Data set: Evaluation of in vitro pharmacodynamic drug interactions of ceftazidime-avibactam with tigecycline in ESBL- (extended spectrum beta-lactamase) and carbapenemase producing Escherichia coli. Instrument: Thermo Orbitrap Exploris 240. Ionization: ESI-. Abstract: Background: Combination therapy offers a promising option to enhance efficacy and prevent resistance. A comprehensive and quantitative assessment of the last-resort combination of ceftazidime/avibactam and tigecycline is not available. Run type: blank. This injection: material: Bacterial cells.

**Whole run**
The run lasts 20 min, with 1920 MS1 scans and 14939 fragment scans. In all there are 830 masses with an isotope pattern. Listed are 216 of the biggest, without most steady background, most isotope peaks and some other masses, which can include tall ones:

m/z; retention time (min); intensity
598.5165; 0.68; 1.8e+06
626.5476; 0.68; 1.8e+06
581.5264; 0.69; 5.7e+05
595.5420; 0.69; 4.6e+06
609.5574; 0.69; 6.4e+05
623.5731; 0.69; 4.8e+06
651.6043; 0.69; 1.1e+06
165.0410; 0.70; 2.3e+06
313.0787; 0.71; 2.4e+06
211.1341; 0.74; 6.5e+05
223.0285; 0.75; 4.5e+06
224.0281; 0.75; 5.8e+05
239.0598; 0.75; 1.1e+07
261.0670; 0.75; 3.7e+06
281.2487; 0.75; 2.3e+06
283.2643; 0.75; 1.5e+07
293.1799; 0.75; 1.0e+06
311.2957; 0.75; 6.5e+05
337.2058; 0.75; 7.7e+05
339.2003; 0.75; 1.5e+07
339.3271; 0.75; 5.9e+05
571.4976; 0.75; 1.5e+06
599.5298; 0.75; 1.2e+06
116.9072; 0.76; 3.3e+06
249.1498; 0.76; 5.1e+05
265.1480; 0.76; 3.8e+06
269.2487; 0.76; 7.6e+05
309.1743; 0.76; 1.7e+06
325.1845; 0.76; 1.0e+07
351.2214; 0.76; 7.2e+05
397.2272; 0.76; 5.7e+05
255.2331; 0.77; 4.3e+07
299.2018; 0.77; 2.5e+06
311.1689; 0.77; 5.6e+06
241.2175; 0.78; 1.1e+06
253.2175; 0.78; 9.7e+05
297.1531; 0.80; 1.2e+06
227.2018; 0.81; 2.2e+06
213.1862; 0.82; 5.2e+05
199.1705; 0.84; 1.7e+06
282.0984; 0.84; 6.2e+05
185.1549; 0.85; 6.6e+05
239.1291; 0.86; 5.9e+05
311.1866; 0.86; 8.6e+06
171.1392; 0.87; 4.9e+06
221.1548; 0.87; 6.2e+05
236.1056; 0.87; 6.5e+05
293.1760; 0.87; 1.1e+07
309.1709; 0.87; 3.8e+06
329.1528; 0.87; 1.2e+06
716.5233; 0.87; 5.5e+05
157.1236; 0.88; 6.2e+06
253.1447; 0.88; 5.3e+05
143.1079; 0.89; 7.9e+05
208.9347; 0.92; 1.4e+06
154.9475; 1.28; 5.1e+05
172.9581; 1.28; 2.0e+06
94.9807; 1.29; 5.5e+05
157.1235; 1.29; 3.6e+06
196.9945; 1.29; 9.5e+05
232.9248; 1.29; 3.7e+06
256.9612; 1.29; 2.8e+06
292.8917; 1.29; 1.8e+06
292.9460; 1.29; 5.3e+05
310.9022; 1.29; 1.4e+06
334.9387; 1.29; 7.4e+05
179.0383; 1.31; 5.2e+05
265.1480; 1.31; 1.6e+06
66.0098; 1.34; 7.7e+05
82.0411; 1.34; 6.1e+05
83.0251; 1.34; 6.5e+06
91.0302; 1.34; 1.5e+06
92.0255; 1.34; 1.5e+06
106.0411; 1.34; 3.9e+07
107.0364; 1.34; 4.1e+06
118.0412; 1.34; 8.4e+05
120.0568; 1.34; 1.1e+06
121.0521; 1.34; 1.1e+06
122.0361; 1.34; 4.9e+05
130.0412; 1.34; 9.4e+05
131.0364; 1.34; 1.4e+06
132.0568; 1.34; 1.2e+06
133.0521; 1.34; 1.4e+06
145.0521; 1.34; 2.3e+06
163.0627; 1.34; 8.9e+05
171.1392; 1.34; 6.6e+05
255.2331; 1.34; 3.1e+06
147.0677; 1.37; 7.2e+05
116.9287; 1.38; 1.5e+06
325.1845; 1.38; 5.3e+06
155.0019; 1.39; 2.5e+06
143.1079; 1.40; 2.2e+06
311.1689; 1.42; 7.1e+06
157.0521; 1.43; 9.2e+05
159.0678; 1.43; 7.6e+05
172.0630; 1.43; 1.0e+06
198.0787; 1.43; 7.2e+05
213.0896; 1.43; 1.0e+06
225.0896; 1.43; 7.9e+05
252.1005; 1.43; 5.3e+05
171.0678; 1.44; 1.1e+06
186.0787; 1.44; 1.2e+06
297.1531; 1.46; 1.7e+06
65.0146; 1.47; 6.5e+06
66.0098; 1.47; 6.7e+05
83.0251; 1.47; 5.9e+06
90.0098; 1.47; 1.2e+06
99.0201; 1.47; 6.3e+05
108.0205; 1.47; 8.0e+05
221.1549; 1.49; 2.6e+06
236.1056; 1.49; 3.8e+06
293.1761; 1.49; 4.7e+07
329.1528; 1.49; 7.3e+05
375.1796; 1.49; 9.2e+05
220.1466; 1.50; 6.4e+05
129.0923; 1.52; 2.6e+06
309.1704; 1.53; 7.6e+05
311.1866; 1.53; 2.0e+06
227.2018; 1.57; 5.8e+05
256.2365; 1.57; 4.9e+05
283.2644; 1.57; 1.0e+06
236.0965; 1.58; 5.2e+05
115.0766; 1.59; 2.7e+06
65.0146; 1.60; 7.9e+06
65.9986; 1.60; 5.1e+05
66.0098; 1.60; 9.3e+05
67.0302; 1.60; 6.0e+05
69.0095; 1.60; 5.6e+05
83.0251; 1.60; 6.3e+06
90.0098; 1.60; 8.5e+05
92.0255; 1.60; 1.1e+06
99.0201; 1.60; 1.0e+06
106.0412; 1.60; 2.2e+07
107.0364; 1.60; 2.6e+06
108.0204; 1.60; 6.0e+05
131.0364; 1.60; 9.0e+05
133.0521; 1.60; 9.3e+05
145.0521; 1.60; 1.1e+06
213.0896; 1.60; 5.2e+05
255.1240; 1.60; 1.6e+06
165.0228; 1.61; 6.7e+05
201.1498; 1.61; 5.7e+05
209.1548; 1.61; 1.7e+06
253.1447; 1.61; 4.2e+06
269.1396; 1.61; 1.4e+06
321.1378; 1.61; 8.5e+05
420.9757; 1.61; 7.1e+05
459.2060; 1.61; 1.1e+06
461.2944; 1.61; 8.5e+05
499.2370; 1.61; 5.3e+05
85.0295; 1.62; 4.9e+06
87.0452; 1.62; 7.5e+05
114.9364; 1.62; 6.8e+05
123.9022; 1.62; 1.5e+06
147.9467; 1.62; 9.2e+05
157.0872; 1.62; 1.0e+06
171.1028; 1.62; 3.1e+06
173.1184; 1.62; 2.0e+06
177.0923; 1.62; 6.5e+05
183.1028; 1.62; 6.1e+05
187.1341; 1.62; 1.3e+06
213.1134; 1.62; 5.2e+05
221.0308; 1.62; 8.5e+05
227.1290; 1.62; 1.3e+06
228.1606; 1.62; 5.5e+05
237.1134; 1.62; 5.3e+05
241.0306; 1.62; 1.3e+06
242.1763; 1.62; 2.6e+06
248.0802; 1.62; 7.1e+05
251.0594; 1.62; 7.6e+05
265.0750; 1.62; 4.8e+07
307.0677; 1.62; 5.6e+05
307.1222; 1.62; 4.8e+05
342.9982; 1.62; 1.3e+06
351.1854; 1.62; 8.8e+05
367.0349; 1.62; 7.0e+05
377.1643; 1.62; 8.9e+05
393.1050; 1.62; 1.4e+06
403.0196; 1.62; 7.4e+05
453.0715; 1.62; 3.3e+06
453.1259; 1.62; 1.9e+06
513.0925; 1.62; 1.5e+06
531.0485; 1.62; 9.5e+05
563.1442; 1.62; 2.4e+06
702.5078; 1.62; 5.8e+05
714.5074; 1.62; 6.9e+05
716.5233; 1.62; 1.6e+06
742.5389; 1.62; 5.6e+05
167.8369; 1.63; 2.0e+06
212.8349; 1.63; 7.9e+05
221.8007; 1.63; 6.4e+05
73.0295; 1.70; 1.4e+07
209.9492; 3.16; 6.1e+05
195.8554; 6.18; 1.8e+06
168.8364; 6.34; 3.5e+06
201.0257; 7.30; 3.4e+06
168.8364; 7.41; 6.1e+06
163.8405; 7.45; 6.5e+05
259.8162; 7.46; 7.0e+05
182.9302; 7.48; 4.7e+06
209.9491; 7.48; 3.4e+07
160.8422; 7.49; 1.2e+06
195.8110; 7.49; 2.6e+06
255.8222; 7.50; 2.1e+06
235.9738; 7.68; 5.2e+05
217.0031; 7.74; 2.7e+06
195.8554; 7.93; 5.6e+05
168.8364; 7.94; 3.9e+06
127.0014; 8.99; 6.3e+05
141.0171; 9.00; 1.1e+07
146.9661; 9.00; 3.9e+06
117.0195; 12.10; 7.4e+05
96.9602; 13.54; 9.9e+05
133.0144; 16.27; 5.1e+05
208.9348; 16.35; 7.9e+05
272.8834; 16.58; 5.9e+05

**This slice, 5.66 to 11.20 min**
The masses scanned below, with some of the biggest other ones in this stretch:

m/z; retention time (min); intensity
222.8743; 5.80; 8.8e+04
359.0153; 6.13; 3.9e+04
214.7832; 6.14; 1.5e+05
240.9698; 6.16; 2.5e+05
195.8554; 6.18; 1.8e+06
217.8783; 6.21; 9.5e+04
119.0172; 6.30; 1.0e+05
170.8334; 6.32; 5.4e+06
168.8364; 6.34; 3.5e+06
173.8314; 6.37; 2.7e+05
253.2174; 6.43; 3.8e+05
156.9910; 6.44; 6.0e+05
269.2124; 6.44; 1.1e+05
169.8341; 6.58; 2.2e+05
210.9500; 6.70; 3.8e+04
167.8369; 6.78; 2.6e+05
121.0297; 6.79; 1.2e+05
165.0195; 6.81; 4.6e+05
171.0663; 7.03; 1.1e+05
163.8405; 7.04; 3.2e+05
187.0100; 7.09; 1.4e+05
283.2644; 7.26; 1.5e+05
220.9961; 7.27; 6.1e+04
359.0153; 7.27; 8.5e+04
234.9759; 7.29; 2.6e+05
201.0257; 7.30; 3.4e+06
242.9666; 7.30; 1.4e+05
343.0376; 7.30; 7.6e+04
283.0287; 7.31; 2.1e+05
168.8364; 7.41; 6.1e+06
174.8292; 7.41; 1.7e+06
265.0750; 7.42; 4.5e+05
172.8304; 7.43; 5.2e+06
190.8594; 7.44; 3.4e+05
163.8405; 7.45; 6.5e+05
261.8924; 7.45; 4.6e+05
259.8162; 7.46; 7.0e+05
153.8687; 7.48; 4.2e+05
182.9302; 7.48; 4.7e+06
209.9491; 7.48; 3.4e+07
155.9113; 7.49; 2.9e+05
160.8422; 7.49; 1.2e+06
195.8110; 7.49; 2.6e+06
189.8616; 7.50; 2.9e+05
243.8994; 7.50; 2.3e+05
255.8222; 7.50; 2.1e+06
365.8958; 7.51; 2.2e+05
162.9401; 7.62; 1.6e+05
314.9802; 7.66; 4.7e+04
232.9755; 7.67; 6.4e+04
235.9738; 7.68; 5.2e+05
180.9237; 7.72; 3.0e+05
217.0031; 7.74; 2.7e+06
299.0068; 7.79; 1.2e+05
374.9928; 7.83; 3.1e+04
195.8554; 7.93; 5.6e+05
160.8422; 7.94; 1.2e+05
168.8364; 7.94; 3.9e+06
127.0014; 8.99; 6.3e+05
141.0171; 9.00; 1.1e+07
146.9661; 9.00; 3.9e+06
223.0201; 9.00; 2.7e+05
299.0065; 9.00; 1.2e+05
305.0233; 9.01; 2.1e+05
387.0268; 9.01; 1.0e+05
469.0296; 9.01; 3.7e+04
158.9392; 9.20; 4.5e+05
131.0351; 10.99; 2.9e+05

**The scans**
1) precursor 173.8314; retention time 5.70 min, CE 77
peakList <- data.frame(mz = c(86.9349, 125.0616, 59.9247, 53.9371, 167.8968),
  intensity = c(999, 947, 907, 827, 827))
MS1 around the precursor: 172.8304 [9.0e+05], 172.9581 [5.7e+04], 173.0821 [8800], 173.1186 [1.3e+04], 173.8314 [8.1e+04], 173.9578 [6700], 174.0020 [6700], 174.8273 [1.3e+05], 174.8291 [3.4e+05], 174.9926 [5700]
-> Reads as inorganic or metal-containing ion. Estimated probability 0.65.

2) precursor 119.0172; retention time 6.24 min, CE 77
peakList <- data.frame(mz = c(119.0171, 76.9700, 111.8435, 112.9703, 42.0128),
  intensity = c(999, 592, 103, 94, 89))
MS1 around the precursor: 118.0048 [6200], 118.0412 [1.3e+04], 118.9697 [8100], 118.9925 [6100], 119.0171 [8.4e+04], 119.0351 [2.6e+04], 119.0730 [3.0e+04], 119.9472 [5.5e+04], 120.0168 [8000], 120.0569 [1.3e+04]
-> Best ion formula, uncertain: C4H7O2S-. Estimated probability 0.68.
Peaks: 76.9700 CHO2S- (C3H6 lost); 119.0171 C4H7O2S- (precursor)
Chance of each structure for C4H8O2S [M-H]-: 25% 3-(Methylthio)propionic acid, CSCCC(=O)O; 75% other

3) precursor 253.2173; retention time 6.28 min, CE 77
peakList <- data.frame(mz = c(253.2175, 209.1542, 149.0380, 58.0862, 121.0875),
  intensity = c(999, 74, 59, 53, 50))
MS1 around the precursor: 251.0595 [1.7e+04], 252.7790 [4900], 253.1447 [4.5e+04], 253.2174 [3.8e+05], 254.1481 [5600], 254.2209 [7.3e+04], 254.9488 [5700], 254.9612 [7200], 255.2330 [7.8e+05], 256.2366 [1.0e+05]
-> Ion C16H29O2-, likely [M-H]- of C16H30O2; structure open.

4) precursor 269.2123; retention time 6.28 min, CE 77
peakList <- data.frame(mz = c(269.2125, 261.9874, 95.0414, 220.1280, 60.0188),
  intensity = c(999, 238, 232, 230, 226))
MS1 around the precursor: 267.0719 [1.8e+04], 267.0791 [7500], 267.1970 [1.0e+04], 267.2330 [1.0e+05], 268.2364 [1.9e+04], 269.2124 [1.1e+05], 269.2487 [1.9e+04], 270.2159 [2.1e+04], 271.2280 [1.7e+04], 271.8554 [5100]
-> Best ion formula, uncertain: C16H29O3-. A better scan would help confirm this.

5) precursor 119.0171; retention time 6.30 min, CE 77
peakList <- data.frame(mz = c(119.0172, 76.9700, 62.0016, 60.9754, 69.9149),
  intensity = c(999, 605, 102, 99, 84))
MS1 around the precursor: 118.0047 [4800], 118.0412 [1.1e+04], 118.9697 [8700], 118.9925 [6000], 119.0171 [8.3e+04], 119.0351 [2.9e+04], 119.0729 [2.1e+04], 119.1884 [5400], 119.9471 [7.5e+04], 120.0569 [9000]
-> Ion C4H7O2S-, likely [M-H]- of C4H8O2S; structure open. Estimated probability 0.73.
Peaks: 60.9754 CHOS- (C3H6O lost); 76.9700 CHO2S- (C3H6 lost); 119.0172 C4H7O2S- (precursor)

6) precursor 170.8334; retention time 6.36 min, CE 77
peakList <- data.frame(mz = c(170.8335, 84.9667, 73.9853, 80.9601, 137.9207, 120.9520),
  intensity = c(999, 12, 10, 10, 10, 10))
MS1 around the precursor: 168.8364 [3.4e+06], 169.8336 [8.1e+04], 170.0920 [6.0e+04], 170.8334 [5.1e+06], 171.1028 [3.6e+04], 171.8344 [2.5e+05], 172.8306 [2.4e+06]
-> Reads as inorganic or metal-containing ion. Estimated probability 0.65.

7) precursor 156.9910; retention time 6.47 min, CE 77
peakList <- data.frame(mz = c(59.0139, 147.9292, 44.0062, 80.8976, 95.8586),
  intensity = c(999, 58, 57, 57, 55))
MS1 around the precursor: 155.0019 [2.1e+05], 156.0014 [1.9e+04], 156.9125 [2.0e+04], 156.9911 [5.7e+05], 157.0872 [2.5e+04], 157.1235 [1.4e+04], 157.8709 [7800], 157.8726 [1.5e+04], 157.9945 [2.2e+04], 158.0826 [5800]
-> Mass differences fit H3PO4 to 59.0139. No formula scored well. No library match.

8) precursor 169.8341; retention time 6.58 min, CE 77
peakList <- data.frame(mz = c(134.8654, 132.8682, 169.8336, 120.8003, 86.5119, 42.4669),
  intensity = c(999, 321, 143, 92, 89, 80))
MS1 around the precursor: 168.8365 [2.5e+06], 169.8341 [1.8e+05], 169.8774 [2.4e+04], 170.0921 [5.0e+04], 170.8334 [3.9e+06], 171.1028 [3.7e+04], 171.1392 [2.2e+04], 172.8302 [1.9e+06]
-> Reads as inorganic or metal-containing ion. A better scan would help confirm this. Estimated probability 0.78.

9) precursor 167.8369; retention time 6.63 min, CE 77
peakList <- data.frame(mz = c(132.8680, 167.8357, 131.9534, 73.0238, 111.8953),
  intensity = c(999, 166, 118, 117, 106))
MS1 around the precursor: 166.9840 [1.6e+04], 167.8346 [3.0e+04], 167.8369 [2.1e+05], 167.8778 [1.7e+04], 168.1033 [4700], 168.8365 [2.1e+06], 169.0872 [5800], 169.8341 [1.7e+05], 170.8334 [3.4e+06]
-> Reads as inorganic or metal-containing ion. Estimated probability 0.65.

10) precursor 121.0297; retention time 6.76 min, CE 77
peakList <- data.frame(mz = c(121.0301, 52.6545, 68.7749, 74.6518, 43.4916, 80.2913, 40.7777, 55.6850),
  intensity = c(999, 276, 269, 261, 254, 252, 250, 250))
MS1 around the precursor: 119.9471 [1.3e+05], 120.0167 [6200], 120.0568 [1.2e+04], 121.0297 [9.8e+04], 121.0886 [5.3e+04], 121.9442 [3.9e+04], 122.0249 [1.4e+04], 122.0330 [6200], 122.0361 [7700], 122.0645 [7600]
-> Best ion formula, uncertain: C7H5O2-. May be an in-source fragment.

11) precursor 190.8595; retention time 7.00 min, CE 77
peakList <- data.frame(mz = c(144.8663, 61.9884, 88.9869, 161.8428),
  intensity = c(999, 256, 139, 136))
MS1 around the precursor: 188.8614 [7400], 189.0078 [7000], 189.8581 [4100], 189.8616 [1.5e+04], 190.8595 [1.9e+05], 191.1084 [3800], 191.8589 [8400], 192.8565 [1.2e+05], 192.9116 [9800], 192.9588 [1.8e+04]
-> Reads as inorganic or metal-containing ion. Estimated probability 0.65.

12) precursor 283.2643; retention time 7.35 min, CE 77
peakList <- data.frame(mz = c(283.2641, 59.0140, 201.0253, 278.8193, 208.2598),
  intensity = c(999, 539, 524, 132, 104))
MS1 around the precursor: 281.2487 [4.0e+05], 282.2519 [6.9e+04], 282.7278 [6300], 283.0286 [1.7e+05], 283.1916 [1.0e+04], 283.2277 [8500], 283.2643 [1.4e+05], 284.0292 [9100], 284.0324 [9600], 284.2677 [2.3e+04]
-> Ion formula C18H35O2-; adduct and structure open. The spectrum may be mixed.

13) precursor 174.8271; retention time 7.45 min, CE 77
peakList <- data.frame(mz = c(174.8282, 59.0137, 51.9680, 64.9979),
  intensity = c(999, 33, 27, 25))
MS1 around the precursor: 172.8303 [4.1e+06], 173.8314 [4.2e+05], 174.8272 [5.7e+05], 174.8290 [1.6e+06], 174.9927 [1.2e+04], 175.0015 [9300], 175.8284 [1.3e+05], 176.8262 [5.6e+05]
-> Reads as inorganic or metal-containing ion. A better scan would help confirm this. Estimated probability 0.78.

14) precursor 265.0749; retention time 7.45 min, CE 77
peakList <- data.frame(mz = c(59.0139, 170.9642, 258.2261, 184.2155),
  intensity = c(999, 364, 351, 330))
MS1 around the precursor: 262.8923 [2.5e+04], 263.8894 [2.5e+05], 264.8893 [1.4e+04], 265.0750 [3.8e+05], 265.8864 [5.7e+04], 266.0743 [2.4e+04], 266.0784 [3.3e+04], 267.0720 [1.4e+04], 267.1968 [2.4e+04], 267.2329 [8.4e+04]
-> Best ion formula, uncertain: C10H17O6S-. Much of the strong signal is not assigned to this ion.

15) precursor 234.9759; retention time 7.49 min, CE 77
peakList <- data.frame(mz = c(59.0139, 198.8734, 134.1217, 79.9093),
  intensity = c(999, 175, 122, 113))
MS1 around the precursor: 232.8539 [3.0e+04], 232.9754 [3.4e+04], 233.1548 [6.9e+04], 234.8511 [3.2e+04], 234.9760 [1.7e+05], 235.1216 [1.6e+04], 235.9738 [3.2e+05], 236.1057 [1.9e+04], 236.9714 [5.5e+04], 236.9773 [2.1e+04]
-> Reads as inorganic or metal-containing ion. A better scan would help confirm this. Estimated probability 0.78.

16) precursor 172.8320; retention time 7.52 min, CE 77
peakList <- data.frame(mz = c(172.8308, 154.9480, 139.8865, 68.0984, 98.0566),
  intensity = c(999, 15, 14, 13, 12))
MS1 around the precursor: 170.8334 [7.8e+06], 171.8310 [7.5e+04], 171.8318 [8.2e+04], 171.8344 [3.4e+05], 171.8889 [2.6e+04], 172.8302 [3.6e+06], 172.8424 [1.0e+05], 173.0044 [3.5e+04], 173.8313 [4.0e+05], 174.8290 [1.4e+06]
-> Reads as inorganic or metal-containing ion. A better scan would help confirm this. Estimated probability 0.78.

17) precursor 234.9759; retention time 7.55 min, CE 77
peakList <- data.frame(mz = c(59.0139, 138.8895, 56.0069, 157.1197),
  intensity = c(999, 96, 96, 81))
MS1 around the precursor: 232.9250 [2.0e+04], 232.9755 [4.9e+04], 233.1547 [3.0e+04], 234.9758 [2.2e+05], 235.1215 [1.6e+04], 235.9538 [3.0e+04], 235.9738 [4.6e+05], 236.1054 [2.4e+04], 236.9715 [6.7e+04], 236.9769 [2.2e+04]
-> Reads as inorganic or metal-containing ion. A better scan would help confirm this. Estimated probability 0.78.

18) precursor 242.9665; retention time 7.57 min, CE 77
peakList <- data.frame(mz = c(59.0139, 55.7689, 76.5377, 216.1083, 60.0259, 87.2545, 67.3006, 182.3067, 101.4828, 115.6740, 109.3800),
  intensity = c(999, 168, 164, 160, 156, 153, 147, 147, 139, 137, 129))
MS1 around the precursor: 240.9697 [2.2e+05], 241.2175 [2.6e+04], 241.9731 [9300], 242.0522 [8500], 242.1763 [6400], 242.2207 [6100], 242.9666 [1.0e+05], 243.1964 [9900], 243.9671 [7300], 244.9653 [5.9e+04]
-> Best ion formula, uncertain: C9H8BrO3-. A better scan would help confirm this. Much of the strong signal is not assigned to this ion.

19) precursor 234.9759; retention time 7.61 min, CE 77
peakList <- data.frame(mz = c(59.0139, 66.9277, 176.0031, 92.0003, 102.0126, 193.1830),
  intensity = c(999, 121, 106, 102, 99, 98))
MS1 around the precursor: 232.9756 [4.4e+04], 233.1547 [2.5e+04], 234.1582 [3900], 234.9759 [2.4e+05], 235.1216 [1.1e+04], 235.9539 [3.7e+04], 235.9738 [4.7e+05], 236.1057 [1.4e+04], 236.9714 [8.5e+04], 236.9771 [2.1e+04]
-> Reads as inorganic or metal-containing ion. A better scan would help confirm this. Estimated probability 0.78.

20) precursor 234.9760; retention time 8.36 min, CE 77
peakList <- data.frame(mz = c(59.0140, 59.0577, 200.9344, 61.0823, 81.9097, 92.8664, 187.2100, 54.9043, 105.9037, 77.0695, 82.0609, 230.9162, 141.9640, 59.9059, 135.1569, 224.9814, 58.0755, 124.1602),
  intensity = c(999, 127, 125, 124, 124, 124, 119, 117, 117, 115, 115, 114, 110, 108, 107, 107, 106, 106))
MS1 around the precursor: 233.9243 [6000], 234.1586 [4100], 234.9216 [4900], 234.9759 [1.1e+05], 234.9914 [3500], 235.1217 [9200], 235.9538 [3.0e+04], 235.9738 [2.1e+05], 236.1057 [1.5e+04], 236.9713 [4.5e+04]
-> Reads as inorganic or metal-containing ion. A better scan would help confirm this. Estimated probability 0.78.

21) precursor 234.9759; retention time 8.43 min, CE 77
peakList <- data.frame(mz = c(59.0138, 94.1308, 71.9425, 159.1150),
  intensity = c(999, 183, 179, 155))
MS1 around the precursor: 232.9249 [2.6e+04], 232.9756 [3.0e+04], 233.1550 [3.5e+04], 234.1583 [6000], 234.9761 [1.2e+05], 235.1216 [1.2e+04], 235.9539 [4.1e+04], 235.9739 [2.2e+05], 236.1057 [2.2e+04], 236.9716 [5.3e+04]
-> Reads as inorganic or metal-containing ion. A better scan would help confirm this. Estimated probability 0.78.

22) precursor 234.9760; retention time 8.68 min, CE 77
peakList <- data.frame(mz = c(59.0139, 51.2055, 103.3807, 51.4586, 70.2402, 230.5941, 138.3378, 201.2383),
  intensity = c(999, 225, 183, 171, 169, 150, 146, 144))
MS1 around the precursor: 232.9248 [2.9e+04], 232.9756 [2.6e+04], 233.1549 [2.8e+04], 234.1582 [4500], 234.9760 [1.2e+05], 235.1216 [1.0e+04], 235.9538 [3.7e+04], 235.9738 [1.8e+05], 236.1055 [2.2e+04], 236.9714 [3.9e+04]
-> Reads as inorganic or metal-containing ion. A better scan would help confirm this. Estimated probability 0.78.

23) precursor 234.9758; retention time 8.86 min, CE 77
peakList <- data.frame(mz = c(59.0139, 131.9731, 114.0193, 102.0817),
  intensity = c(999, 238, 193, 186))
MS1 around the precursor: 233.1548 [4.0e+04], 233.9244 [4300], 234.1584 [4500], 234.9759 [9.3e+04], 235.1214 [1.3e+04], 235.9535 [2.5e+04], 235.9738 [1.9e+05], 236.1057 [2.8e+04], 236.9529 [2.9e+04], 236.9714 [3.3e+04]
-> Reads as inorganic or metal-containing ion. A better scan would help confirm this. Estimated probability 0.78.

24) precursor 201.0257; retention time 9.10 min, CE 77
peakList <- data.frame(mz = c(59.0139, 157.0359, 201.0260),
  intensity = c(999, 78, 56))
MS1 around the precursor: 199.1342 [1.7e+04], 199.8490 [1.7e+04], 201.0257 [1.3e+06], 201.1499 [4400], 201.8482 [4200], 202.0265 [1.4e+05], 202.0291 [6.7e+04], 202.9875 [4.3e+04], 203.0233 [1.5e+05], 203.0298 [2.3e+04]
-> Ranked ion formulas (unconfirmed): C5H13O4S2-, score 0.48. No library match.

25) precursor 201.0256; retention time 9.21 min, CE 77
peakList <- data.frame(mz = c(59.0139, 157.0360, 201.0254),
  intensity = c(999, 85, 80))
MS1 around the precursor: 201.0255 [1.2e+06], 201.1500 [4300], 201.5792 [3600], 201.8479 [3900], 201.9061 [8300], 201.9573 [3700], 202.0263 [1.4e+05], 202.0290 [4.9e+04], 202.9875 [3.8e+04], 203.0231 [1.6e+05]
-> Ranked ion formulas (unconfirmed): C5H13O4S2-, score 0.26. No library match.

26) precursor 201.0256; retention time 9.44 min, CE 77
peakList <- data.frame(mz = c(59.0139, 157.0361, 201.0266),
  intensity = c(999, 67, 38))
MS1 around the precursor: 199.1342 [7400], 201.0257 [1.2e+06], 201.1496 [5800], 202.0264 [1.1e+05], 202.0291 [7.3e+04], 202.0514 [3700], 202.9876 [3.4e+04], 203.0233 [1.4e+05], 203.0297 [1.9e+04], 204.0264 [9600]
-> Ranked ion formulas (unconfirmed): C5H13O4S2-, score 0.33. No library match.

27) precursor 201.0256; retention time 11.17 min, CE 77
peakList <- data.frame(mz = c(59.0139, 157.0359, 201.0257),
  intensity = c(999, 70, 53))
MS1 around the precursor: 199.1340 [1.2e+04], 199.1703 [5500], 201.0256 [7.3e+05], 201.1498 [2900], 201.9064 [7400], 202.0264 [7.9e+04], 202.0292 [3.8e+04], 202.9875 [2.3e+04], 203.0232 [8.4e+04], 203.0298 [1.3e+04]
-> Ranked ion formulas (unconfirmed): C5H13O4S2-, score 0.22. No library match.

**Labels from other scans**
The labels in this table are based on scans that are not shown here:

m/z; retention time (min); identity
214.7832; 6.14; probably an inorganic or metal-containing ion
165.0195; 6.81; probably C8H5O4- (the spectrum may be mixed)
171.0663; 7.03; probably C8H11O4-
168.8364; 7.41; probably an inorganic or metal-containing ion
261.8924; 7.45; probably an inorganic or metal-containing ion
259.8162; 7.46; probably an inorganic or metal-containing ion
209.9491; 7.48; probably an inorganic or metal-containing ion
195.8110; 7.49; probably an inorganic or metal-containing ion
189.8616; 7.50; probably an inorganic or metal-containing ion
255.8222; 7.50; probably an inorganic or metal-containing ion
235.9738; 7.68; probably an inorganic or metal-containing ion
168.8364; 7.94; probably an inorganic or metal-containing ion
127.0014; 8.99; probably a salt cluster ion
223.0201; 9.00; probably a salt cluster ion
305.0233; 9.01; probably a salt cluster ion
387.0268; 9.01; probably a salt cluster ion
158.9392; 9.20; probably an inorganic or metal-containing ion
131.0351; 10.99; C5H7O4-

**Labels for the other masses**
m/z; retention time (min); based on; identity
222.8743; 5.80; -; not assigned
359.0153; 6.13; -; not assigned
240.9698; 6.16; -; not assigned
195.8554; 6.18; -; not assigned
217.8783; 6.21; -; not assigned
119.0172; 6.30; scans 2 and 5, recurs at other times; probably C4H8O2S [M-H]- (perhaps background, or a peak's tail)
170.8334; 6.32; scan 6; probably an inorganic or metal-containing ion
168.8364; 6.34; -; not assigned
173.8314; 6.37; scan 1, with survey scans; probably an isotope peak of 170.8334
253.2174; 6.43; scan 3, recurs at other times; probably C16H30O2 [M-H]- (perhaps background, or a peak's tail)
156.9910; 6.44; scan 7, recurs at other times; not assigned (perhaps background, or a peak's tail)
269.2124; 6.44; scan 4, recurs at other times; tentatively C16H29O3- (perhaps background, or a peak's tail)
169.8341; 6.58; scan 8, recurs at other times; probably an inorganic or metal-containing ion (perhaps background, or a peak's tail)
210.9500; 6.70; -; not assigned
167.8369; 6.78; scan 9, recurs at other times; probably an inorganic or metal-containing ion (perhaps background, or a peak's tail)
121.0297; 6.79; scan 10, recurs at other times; tentatively C7H5O2- (perhaps background, or a peak's tail)
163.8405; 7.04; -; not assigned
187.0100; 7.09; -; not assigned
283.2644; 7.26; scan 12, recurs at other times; probably C18H35O2- (the spectrum may be mixed) (perhaps background, or a peak's tail)
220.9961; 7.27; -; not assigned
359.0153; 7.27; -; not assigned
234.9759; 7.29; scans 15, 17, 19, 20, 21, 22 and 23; probably an inorganic or metal-containing ion
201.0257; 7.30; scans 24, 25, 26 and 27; not assigned
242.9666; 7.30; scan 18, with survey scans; probably an isotope peak of 240.9697, and not the ion that its scan alone suggests
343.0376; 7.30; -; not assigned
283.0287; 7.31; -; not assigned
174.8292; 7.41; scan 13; probably an inorganic or metal-containing ion
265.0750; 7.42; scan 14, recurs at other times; tentatively C10H17O6S- (the spectrum may be mixed) (perhaps background, or a peak's tail)
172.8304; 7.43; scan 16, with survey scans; probably an isotope peak of 170.8334
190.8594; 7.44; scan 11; probably an inorganic or metal-containing ion
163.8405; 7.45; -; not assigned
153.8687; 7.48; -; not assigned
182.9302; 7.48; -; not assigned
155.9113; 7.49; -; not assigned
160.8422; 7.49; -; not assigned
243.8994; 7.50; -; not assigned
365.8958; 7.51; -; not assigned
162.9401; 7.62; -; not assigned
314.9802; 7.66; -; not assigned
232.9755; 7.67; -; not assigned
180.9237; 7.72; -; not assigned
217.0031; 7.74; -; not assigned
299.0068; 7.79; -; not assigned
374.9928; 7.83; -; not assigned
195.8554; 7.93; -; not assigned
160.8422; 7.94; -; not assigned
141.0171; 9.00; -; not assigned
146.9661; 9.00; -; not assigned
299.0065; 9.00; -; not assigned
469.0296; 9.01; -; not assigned